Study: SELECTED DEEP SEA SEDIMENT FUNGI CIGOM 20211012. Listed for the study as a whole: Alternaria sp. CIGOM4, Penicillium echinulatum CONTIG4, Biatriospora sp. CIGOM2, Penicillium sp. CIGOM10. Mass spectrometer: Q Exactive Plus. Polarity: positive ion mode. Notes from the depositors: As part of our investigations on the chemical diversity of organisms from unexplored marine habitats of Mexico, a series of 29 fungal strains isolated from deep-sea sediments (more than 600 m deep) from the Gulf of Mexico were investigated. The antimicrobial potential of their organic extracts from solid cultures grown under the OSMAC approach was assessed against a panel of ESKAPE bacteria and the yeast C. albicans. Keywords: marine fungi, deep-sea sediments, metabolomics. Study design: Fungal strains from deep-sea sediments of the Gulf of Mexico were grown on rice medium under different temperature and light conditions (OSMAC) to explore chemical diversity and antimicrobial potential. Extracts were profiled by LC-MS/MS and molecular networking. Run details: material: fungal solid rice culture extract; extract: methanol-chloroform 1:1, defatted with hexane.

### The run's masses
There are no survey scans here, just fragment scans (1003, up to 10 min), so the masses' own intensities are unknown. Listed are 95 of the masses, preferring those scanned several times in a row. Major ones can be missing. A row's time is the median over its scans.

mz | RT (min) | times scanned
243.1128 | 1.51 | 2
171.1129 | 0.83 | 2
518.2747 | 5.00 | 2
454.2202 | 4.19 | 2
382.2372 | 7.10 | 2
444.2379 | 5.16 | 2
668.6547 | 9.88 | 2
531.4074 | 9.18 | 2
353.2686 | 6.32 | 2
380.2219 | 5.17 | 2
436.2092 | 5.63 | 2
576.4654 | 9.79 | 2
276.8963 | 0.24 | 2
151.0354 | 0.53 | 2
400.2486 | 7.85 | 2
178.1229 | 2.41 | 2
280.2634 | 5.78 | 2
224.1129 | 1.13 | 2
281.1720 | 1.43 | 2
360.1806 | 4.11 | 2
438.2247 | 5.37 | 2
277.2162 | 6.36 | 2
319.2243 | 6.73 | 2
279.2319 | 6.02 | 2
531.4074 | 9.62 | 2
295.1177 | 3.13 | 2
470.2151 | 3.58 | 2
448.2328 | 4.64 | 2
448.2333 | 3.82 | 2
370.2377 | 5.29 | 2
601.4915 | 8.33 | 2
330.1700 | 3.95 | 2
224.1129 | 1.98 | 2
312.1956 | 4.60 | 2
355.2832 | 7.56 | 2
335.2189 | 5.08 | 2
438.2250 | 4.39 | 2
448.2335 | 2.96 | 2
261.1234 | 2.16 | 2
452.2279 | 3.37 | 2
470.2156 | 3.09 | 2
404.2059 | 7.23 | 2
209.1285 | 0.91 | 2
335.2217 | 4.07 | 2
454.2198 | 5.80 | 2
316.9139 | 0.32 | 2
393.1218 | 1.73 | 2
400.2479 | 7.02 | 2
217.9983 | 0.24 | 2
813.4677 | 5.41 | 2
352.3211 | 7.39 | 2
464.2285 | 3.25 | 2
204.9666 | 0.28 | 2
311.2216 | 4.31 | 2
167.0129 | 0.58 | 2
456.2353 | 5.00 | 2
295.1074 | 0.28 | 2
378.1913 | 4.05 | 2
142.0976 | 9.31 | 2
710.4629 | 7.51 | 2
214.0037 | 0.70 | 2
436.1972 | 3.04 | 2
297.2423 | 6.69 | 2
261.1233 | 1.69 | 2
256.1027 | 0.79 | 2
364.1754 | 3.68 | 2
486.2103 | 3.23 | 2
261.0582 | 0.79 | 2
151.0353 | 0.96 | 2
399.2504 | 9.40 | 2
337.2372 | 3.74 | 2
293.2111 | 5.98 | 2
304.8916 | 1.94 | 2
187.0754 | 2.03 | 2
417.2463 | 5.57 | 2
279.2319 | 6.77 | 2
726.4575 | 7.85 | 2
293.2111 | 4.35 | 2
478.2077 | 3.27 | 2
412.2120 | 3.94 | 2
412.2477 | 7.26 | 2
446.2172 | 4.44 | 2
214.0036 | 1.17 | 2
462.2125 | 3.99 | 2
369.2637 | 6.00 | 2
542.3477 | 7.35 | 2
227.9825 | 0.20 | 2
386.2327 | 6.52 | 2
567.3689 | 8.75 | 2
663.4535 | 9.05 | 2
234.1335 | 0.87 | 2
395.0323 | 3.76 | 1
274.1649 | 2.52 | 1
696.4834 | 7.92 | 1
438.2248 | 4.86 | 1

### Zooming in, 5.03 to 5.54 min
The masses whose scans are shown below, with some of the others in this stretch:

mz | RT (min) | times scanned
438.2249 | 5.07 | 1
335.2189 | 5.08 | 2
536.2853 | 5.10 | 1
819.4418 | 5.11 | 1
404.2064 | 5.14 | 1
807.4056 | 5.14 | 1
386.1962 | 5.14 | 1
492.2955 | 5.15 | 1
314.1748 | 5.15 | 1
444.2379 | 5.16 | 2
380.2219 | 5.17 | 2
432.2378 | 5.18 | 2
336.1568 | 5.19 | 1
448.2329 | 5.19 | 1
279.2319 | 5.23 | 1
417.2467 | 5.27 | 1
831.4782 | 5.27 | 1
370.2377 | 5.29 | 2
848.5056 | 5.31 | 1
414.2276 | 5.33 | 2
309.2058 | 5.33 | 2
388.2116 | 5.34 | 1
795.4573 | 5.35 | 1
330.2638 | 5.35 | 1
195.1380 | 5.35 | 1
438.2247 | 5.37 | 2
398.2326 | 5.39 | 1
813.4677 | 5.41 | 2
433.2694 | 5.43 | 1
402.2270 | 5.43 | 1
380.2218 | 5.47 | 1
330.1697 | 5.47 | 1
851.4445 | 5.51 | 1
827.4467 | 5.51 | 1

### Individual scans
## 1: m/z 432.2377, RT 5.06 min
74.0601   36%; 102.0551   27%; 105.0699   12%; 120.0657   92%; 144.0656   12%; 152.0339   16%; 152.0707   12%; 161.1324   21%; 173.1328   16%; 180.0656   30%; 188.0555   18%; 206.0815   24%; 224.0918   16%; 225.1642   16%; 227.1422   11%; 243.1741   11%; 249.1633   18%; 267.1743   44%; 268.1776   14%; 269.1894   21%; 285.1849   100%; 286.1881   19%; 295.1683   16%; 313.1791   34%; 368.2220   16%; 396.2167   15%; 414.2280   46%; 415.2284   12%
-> Ion formula C24H34NO6+; adduct and structure open. Confidence 1.00.
Peaks:
414.2280 C24H32NO5+ (loss of H2O)
396.2167 C24H30NO4+ (loss of 2 H2O)
368.2220 C23H30NO3+ (loss of CH2O2 + H2O)
313.1791 C20H25O3+
285.1849 C19H25O2+
269.1894 C19H25O+
267.1743 C19H23O+
249.1633 C19H21+
243.1741 C17H23O+
225.1642 C17H21+
224.0918 C11H14NO4+
206.0815 C11H12NO3+
188.0555 C7H10NO5+
180.0656 C9H10NO3+
173.1328 C13H17+
152.0707 C8H10NO2+
152.0339 C7H6NO3+
144.0656 C6H10NO3+
120.0657 C4H10NO3+
105.0699 C8H9+
102.0551 C4H8NO2+
74.0601 C3H8NO+

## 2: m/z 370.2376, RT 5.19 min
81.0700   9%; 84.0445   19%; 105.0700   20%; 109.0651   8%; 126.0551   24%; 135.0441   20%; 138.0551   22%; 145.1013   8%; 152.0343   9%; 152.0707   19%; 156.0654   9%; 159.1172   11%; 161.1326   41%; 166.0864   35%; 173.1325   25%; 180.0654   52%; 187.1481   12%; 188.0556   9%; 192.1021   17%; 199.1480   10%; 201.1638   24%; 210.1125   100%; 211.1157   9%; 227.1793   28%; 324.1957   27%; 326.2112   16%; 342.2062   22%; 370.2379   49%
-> Ion formula C23H32NO3+; adduct and structure open. Confidence 0.93.
Peaks:
370.2379 precursor
342.2062 C21H28NO3+ (loss of C2H4)
326.2112 C21H28NO2+ (loss of C2H4O)
324.1957 C21H26NO2+ (loss of C2H6O)
227.1793 C17H23+
210.1125 C11H16NO3+
201.1638 C15H21+
199.1480 C15H19+
192.1021 C11H14NO2+
187.1481 C14H19+
180.0654 C9H10NO3+
173.1325 C13H17+
166.0864 C9H12NO2+
156.0654 C7H10NO3+
152.0707 C8H10NO2+
152.0343 C7H6NO3+
145.1013 C11H13+
138.0551 C7H8NO2+
135.0441 C8H7O2+
126.0551 C6H8NO2+
109.0651 C7H9O+
105.0700 C8H9+
84.0445 C4H6NO+
81.0700 C6H9+

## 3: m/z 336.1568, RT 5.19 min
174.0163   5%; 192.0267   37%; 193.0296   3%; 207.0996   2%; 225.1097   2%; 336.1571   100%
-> Ion formula C19H23NNaO3+; adduct and structure open. This ion alone may not settle the call.

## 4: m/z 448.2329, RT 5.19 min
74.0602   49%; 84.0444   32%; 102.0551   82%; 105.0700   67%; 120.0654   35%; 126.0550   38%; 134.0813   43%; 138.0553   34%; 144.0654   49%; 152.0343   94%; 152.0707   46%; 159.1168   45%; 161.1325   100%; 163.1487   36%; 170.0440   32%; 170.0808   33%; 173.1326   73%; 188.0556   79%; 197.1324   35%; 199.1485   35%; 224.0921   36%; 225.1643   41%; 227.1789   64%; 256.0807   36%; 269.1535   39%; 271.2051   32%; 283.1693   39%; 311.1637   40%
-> Ion formula probably C24H34NO7+. Confidence 0.83.
Peaks:
311.1637 C20H23O3+
283.1693 C19H23O2+
271.2051 C19H27O+
269.1535 C18H21O2+
227.1789 C17H23+
225.1643 C17H21+
224.0921 C11H14NO4+
199.1485 C15H19+
197.1324 C15H17+
188.0556 C7H10NO5+
173.1326 C13H17+
170.0808 C8H12NO3+
170.0440 C7H8NO4+
163.1487 C12H19+
152.0707 C8H10NO2+
152.0343 C7H6NO3+
144.0654 C6H10NO3+
138.0553 C7H8NO2+
134.0813 C5H12NO3+
126.0550 C6H8NO2+
120.0654 C4H10NO3+
105.0700 C8H9+
102.0551 C4H8NO2+
84.0444 C4H6NO+
74.0602 C3H8NO+

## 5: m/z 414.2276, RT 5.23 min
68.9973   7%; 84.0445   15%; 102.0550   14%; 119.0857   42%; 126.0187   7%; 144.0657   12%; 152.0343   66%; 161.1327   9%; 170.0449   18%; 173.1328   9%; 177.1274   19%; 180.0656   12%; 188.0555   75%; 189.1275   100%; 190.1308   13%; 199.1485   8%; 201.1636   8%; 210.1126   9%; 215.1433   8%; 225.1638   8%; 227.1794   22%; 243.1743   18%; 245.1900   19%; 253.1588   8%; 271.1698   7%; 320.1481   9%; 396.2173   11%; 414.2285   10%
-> Likely formula C24H31NO5 ([M+H]+, ion C24H32NO5+). Confidence 0.99.
Peaks:
414.2285 precursor
396.2173 C24H30NO4+ (loss of H2O)
271.1698 C18H23O2+
253.1588 C18H21O+
245.1900 C17H25O+
243.1743 C17H23O+
227.1794 C17H23+
225.1638 C17H21+
215.1433 C15H19O+
210.1126 C11H16NO3+
201.1636 C15H21+
199.1485 C15H19+
189.1275 C13H17O+
188.0555 C7H10NO5+
180.0656 C9H10NO3+
177.1274 C12H17O+
173.1328 C13H17+
170.0449 C7H8NO4+
152.0343 C7H6NO3+
144.0657 C6H10NO3+
126.0187 C5H4NO3+
119.0857 C9H11+
102.0550 C4H8NO2+
84.0445 C4H6NO+
68.9973 C3HO2+

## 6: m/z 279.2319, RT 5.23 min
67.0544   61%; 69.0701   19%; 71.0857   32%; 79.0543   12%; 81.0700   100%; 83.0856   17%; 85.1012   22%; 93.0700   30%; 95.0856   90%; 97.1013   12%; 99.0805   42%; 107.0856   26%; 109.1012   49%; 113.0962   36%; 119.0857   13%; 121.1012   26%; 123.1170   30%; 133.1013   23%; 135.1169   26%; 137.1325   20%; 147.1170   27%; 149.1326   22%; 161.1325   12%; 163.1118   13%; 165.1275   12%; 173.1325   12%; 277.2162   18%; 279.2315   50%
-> Ion formula C18H31O2+; adduct and structure open. Confidence 1.00.
Peaks:
279.2315 precursor
165.1275 C11H17O+
163.1118 C11H15O+
149.1326 C11H17+
147.1170 C11H15+
137.1325 C10H17+
135.1169 C10H15+
133.1013 C10H13+
123.1170 C9H15+
121.1012 C9H13+
119.0857 C9H11+
113.0962 C7H13O+
109.1012 C8H13+
107.0856 C8H11+
99.0805 C6H11O+
97.1013 C7H13+
95.0856 C7H11+
93.0700 C7H9+
85.1012 C6H13+
83.0856 C6H11+
81.0700 C6H9+
79.0543 C6H7+
71.0857 C5H11+
69.0701 C5H9+
67.0544 C5H7+

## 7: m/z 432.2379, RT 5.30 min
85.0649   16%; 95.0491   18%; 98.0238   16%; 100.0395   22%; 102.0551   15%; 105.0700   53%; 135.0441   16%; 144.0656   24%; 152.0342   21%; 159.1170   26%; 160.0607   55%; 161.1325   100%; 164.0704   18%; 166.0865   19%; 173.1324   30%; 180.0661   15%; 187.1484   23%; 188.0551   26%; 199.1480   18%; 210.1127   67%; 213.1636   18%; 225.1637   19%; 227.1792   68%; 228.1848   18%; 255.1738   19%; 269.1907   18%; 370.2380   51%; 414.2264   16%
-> Likely formula C24H33NO6 ([M+H]+, ion C24H34NO6+). Confidence 0.84.
Peaks:
414.2264 C24H32NO5+ (loss of H2O)
370.2380 C23H32NO3+ (loss of CH2O3)
269.1907 C19H25O+
255.1738 C18H23O+
227.1792 C17H23+
225.1637 C17H21+
213.1636 C16H21+
210.1127 C11H16NO3+
199.1480 C15H19+
188.0551 C7H10NO5+
187.1484 C14H19+
180.0661 C9H10NO3+
173.1324 C13H17+
166.0865 C9H12NO2+
164.0704 C9H10NO2+
160.0607 C6H10NO4+
152.0342 C7H6NO3+
144.0656 C6H10NO3+
135.0441 C8H7O2+
105.0700 C8H9+
102.0551 C4H8NO2+
100.0395 C4H6NO2+
98.0238 C4H4NO2+
95.0491 C6H7O+
85.0649 C5H9O+

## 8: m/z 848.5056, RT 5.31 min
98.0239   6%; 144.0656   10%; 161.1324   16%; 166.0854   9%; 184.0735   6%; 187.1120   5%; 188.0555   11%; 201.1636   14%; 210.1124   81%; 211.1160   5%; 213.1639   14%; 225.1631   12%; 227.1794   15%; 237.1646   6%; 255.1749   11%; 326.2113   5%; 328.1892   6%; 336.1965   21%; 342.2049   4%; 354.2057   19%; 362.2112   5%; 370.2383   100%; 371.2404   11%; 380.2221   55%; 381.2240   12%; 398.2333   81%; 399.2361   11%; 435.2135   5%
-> By mass alone: 144.0656 C6H10NO3+, 98.0239 C4H4NO2+.

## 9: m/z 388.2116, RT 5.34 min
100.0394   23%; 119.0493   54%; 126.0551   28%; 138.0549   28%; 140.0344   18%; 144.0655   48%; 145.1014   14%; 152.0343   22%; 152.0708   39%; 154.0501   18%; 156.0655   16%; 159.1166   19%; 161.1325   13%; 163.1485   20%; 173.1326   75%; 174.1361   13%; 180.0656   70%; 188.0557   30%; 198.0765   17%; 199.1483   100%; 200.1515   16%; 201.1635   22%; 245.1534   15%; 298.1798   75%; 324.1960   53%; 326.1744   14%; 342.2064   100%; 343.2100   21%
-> Likely formula C22H29NO5 ([M+H]+, ion C22H30NO5+). Confidence 0.91.
Peaks:
342.2064 C21H28NO3+ (loss of CH2O2)
326.1744 C20H24NO3+ (loss of C2H6O2)
324.1960 C21H26NO2+ (loss of CH2O2 + H2O)
298.1798 C19H24NO2+ (loss of C3H6O3)
245.1534 C16H21O2+
201.1635 C15H21+
199.1483 C15H19+
198.0765 C9H12NO4+
188.0557 C7H10NO5+
180.0656 C9H10NO3+
173.1326 C13H17+
163.1485 C12H19+
156.0655 C7H10NO3+
154.0501 C7H8NO3+
152.0708 C8H10NO2+
152.0343 C7H6NO3+
145.1014 C11H13+
144.0655 C6H10NO3+
140.0344 C6H6NO3+
138.0549 C7H8NO2+
126.0551 C6H8NO2+
119.0493 C8H7O+
100.0394 C4H6NO2+

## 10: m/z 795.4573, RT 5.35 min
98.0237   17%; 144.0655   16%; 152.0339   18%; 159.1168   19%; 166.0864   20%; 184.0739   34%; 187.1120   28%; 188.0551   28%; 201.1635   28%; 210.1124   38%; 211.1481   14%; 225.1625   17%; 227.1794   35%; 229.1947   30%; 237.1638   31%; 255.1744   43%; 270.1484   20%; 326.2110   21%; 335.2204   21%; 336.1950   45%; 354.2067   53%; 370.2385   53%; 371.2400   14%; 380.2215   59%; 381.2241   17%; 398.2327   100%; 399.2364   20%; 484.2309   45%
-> The ion at 398.2327 would be the monomer if this is a proton-bound dimer. By mass alone: 166.0864 C9H12NO2+, 152.0339 C7H6NO3+, 144.0655 C6H10NO3+, 98.0237 C4H4NO2+.

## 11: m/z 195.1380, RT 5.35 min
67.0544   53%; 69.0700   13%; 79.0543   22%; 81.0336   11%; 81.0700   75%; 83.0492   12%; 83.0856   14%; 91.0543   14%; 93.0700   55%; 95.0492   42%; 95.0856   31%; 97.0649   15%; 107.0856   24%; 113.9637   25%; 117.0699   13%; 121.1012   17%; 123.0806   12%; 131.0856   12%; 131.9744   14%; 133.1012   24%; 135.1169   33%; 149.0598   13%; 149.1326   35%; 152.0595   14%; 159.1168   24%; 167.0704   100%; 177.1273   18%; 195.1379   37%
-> Ion formula C12H19O2+; adduct and structure open. Confidence 1.00.
Peaks:
195.1379 precursor
177.1273 C12H17O+ (loss of H2O)
149.1326 C11H17+ (loss of CH2O2)
135.1169 C10H15+ (loss of C2H4O2)
133.1012 C10H13+ (loss of C2H6O2)
131.0856 C10H11+
123.0806 C8H11O+ (loss of C4H8O)
121.1012 C9H13+ (loss of C3H6O2)
117.0699 C9H9+
107.0856 C8H11+ (loss of C4H8O2)
97.0649 C6H9O+ (loss of C6H10O)
95.0856 C7H11+
95.0492 C6H7O+
93.0700 C7H9+
91.0543 C7H7+
83.0856 C6H11+
83.0492 C5H7O+
81.0700 C6H9+
81.0336 C5H5O+
79.0543 C6H7+
69.0700 C5H9+
67.0544 C5H7+

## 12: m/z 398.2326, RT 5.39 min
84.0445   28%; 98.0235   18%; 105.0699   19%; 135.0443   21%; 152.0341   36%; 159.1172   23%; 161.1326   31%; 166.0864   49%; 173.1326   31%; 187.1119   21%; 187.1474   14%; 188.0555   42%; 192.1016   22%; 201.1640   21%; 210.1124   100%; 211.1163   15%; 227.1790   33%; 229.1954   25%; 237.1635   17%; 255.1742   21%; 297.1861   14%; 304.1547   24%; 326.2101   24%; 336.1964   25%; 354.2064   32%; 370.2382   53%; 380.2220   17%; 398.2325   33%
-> Ion formula C24H32NO4+; adduct and structure open. Confidence 1.00.
Peaks:
398.2325 precursor
380.2220 C24H30NO3+ (loss of H2O)
370.2382 C23H32NO3+ (loss of CO)
354.2064 C22H28NO3+ (loss of C2H4O)
336.1964 C22H26NO2+ (loss of C2H6O2)
304.1547 C17H22NO4+ (loss of C7H10)
297.1861 C20H25O2+
255.1742 C18H23O+
237.1635 C18H21+
229.1954 C17H25+
227.1790 C17H23+
210.1124 C11H16NO3+
201.1640 C15H21+
192.1016 C11H14NO2+
187.1474 C14H19+
187.1119 C13H15O+
173.1326 C13H17+
166.0864 C9H12NO2+
152.0341 C7H6NO3+
135.0443 C8H7O2+
105.0699 C8H9+
98.0235 C4H4NO2+
84.0445 C4H6NO+

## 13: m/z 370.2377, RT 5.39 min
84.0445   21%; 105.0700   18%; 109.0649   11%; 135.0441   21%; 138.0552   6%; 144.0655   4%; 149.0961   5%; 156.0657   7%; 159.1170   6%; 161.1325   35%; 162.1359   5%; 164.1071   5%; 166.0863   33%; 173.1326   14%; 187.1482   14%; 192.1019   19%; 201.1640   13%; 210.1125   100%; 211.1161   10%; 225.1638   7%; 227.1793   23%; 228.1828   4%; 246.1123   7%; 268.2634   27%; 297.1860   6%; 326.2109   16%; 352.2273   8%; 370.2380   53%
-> Ion formula C23H32NO3+; adduct and structure open. Confidence 0.93.
Peaks:
370.2380 precursor
352.2273 C23H30NO2+ (loss of H2O)
326.2109 C21H28NO2+ (loss of C2H4O)
297.1860 C20H25O2+ (loss of C3H7NO)
246.1123 C14H16NO3+
227.1793 C17H23+
225.1638 C17H21+
210.1125 C11H16NO3+
201.1640 C15H21+
192.1019 C11H14NO2+
187.1482 C14H19+
173.1326 C13H17+
166.0863 C9H12NO2+
164.1071 C10H14NO+
156.0657 C7H10NO3+
149.0961 C10H13O+
138.0552 C7H8NO2+
135.0441 C8H7O2+
109.0649 C7H9O+
105.0700 C8H9+
84.0445 C4H6NO+

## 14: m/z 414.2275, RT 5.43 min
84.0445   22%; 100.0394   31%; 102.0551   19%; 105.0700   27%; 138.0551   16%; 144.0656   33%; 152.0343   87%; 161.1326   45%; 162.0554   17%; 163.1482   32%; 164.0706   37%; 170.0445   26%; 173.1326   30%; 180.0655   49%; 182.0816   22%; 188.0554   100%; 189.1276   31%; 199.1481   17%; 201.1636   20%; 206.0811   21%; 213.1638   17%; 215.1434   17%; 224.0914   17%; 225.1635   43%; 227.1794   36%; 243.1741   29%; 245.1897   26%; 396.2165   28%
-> Likely formula C24H31NO5 ([M+H]+, ion C24H32NO5+). Confidence 0.94.
Peaks:
396.2165 C24H30NO4+ (loss of H2O)
245.1897 C17H25O+
243.1741 C17H23O+
227.1794 C17H23+
225.1635 C17H21+
224.0914 C11H14NO4+
215.1434 C15H19O+
213.1638 C16H21+
206.0811 C11H12NO3+
201.1636 C15H21+
199.1481 C15H19+
189.1276 C13H17O+
188.0554 C7H10NO5+
182.0816 C9H12NO3+
180.0655 C9H10NO3+
173.1326 C13H17+
170.0445 C7H8NO4+
164.0706 C9H10NO2+
163.1482 C12H19+
162.0554 C9H8NO2+
152.0343 C7H6NO3+
144.0656 C6H10NO3+
138.0551 C7H8NO2+
105.0700 C8H9+
102.0551 C4H8NO2+
100.0394 C4H6NO2+
84.0445 C4H6NO+

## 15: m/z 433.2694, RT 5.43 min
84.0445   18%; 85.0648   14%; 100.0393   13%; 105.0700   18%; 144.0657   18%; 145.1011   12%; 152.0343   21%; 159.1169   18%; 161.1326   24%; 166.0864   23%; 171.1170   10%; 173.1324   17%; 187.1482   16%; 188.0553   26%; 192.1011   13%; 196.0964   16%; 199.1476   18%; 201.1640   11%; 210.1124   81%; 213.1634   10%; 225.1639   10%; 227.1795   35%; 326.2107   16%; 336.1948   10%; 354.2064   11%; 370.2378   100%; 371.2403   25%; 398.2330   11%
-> Likely formula C24H33NO5 ([M+NH4]+, ion C24H37N2O5+). Confidence 0.98.
Peaks:
398.2330 C24H32NO4+ (loss of H2O + NH3)
370.2378 C23H32NO3+ (loss of CH5NO2)
354.2064 C22H28NO3+
326.2107 C21H28NO2+
227.1795 C17H23+
225.1639 C17H21+
213.1634 C16H21+
210.1124 C11H16NO3+
201.1640 C15H21+
199.1476 C15H19+
196.0964 C10H14NO3+
192.1011 C11H14NO2+
188.0553 C7H10NO5+
187.1482 C14H19+
173.1324 C13H17+
171.1170 C13H15+
166.0864 C9H12NO2+
152.0343 C7H6NO3+
145.1011 C11H13+
144.0657 C6H10NO3+
105.0700 C8H9+
100.0393 C4H6NO2+
85.0648 C5H9O+
84.0445 C4H6NO+

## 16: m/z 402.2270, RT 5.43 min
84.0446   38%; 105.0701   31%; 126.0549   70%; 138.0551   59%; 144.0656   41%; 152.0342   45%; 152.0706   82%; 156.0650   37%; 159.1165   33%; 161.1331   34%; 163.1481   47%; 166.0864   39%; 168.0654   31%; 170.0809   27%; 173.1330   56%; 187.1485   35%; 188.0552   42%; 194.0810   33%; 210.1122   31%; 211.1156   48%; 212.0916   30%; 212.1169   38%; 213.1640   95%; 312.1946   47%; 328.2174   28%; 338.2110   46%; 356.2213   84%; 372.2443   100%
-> Ion formula probably C23H32NO5+. Confidence 0.59.
Peaks:
356.2213 C22H30NO3+ (loss of CH2O2)
338.2110 C22H28NO2+ (loss of CH2O2 + H2O)
213.1640 C16H21+
212.0916 C10H14NO4+
210.1122 C11H16NO3+
194.0810 C10H12NO3+
188.0552 C7H10NO5+
187.1485 C14H19+
173.1330 C13H17+
170.0809 C8H12NO3+
168.0654 C8H10NO3+
166.0864 C9H12NO2+
163.1481 C12H19+
156.0650 C7H10NO3+
152.0706 C8H10NO2+
152.0342 C7H6NO3+
144.0656 C6H10NO3+
138.0551 C7H8NO2+
126.0549 C6H8NO2+
105.0701 C8H9+
84.0446 C4H6NO+

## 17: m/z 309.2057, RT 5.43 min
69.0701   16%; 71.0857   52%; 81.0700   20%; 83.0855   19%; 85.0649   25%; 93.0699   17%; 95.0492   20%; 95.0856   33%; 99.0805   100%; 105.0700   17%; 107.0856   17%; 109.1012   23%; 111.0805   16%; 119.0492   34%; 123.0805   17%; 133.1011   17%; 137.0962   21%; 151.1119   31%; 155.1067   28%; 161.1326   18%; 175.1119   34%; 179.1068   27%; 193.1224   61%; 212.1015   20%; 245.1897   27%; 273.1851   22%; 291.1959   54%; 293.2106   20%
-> A weak lead: FA 18:4;O2, C18H28O4, [M+H]+. Confidence 0.66.
Peaks:
291.1959 C18H27O3+ (loss of H2O)
273.1851 C18H25O2+ (loss of 2 H2O)
245.1897 C17H25O+ (loss of CH2O2 + H2O)
193.1224 C12H17O2+
179.1068 C11H15O2+
175.1119 C12H15O+
155.1067 C9H15O2+
151.1119 C10H15O+
137.0962 C9H13O+
133.1011 C10H13+
123.0805 C8H11O+
119.0492 C8H7O+
111.0805 C7H11O+
109.1012 C8H13+
107.0856 C8H11+
105.0700 C8H9+
99.0805 C6H11O+
95.0856 C7H11+
95.0492 C6H7O+
93.0699 C7H9+
85.0649 C5H9O+
83.0855 C6H11+
81.0700 C6H9+
71.0857 C5H11+
69.0701 C5H9+

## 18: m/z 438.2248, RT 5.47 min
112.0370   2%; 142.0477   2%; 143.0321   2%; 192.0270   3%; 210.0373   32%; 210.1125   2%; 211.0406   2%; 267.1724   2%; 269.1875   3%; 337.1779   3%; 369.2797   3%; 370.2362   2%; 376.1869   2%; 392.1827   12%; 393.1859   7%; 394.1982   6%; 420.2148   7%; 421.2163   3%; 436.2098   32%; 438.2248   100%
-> Appears at about the same time as scan 15, and together they fit one molecule, C24H33NO5, as [M+NH4]+ there and [M+Na]+ here. That would make the ion C24H33NNaO5+.
Peaks:
438.2248 precursor
420.2148 C24H31NNaO4+ (loss of H2O)
394.1982 C22H29NNaO4+ (loss of C2H4O)
392.1827 C22H27NNaO4+ (loss of C2H6O)
337.1779 C20H26NaO3+
269.1875 C17H26NaO+
267.1724 C17H24NaO+
210.1125 C11H16NO3+
210.0373 C7H9NNaO5+
192.0270 C7H7NNaO4+
143.0321 C4H8NaO4+
142.0477 C4H9NNaO3+
112.0370 C3H7NNaO2+

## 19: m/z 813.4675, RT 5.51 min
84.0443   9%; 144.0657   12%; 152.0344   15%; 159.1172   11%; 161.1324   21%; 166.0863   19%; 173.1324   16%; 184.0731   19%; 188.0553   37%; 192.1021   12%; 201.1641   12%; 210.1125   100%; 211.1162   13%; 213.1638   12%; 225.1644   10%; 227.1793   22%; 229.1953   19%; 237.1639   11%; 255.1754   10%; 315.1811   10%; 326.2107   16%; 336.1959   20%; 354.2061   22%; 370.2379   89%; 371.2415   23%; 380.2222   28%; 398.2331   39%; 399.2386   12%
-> By mass alone: 173.1324 C13H17+, 144.0657 C6H10NO3+, 84.0443 C4H6NO+.

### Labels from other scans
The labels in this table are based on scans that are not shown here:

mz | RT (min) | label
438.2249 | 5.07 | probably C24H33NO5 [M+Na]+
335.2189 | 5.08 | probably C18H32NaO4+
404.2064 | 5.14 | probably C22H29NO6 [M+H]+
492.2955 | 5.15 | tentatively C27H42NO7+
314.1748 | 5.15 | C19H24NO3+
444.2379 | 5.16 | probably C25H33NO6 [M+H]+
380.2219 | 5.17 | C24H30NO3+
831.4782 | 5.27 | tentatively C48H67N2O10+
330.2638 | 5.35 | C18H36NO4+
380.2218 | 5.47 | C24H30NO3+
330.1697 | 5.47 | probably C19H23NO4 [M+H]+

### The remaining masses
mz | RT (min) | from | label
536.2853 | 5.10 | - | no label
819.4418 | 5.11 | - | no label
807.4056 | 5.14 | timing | probably [2M+H]+ of the molecule that gives 404.2064 (C22H29NO6)
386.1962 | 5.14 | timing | probably [M+H-H2O]+ of the molecule that gives 404.2064 (C22H29NO6)
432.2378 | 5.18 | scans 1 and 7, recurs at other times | probably C24H33NO6 [M+H]+ (perhaps background, or a peak's tail)
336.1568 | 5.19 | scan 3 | probably C19H23NNaO3+
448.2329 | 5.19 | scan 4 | tentatively C24H34NO7+
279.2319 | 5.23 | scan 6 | C18H31O2+
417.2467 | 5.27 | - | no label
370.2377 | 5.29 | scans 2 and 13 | C23H32NO3+
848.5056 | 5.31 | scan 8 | no label
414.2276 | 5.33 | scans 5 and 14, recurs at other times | probably C24H31NO5 [M+H]+ (perhaps background, or a peak's tail)
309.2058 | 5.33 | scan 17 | tentatively FA 18:4;O2, C18H28O4 [M+H]+
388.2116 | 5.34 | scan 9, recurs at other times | probably C22H29NO5 [M+H]+ (perhaps background, or a peak's tail)
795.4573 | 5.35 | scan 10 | no label
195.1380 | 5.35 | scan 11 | C12H19O2+
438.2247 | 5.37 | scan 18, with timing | probably [M+Na]+ of the molecule that gives 433.2694 (C24H33NO5)
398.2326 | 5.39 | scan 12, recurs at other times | C24H32NO4+ (perhaps background, or a peak's tail)
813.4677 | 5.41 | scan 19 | no label
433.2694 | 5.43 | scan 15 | probably C24H33NO5 [M+NH4]+
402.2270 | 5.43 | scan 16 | tentatively C23H32NO5+
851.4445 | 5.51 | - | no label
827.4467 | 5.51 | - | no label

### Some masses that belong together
- At 5.14 min, 3 masses probably come from one molecule, C22H29NO6: 404.2064 [M+H]+, 386.1962 [M+H-H2O]+ and 807.4056 [2M+H]+.
- At 5.43 min, 2 masses probably come from one molecule, C24H33NO5: 433.2694 [M+NH4]+ and 438.2247 [M+Na]+.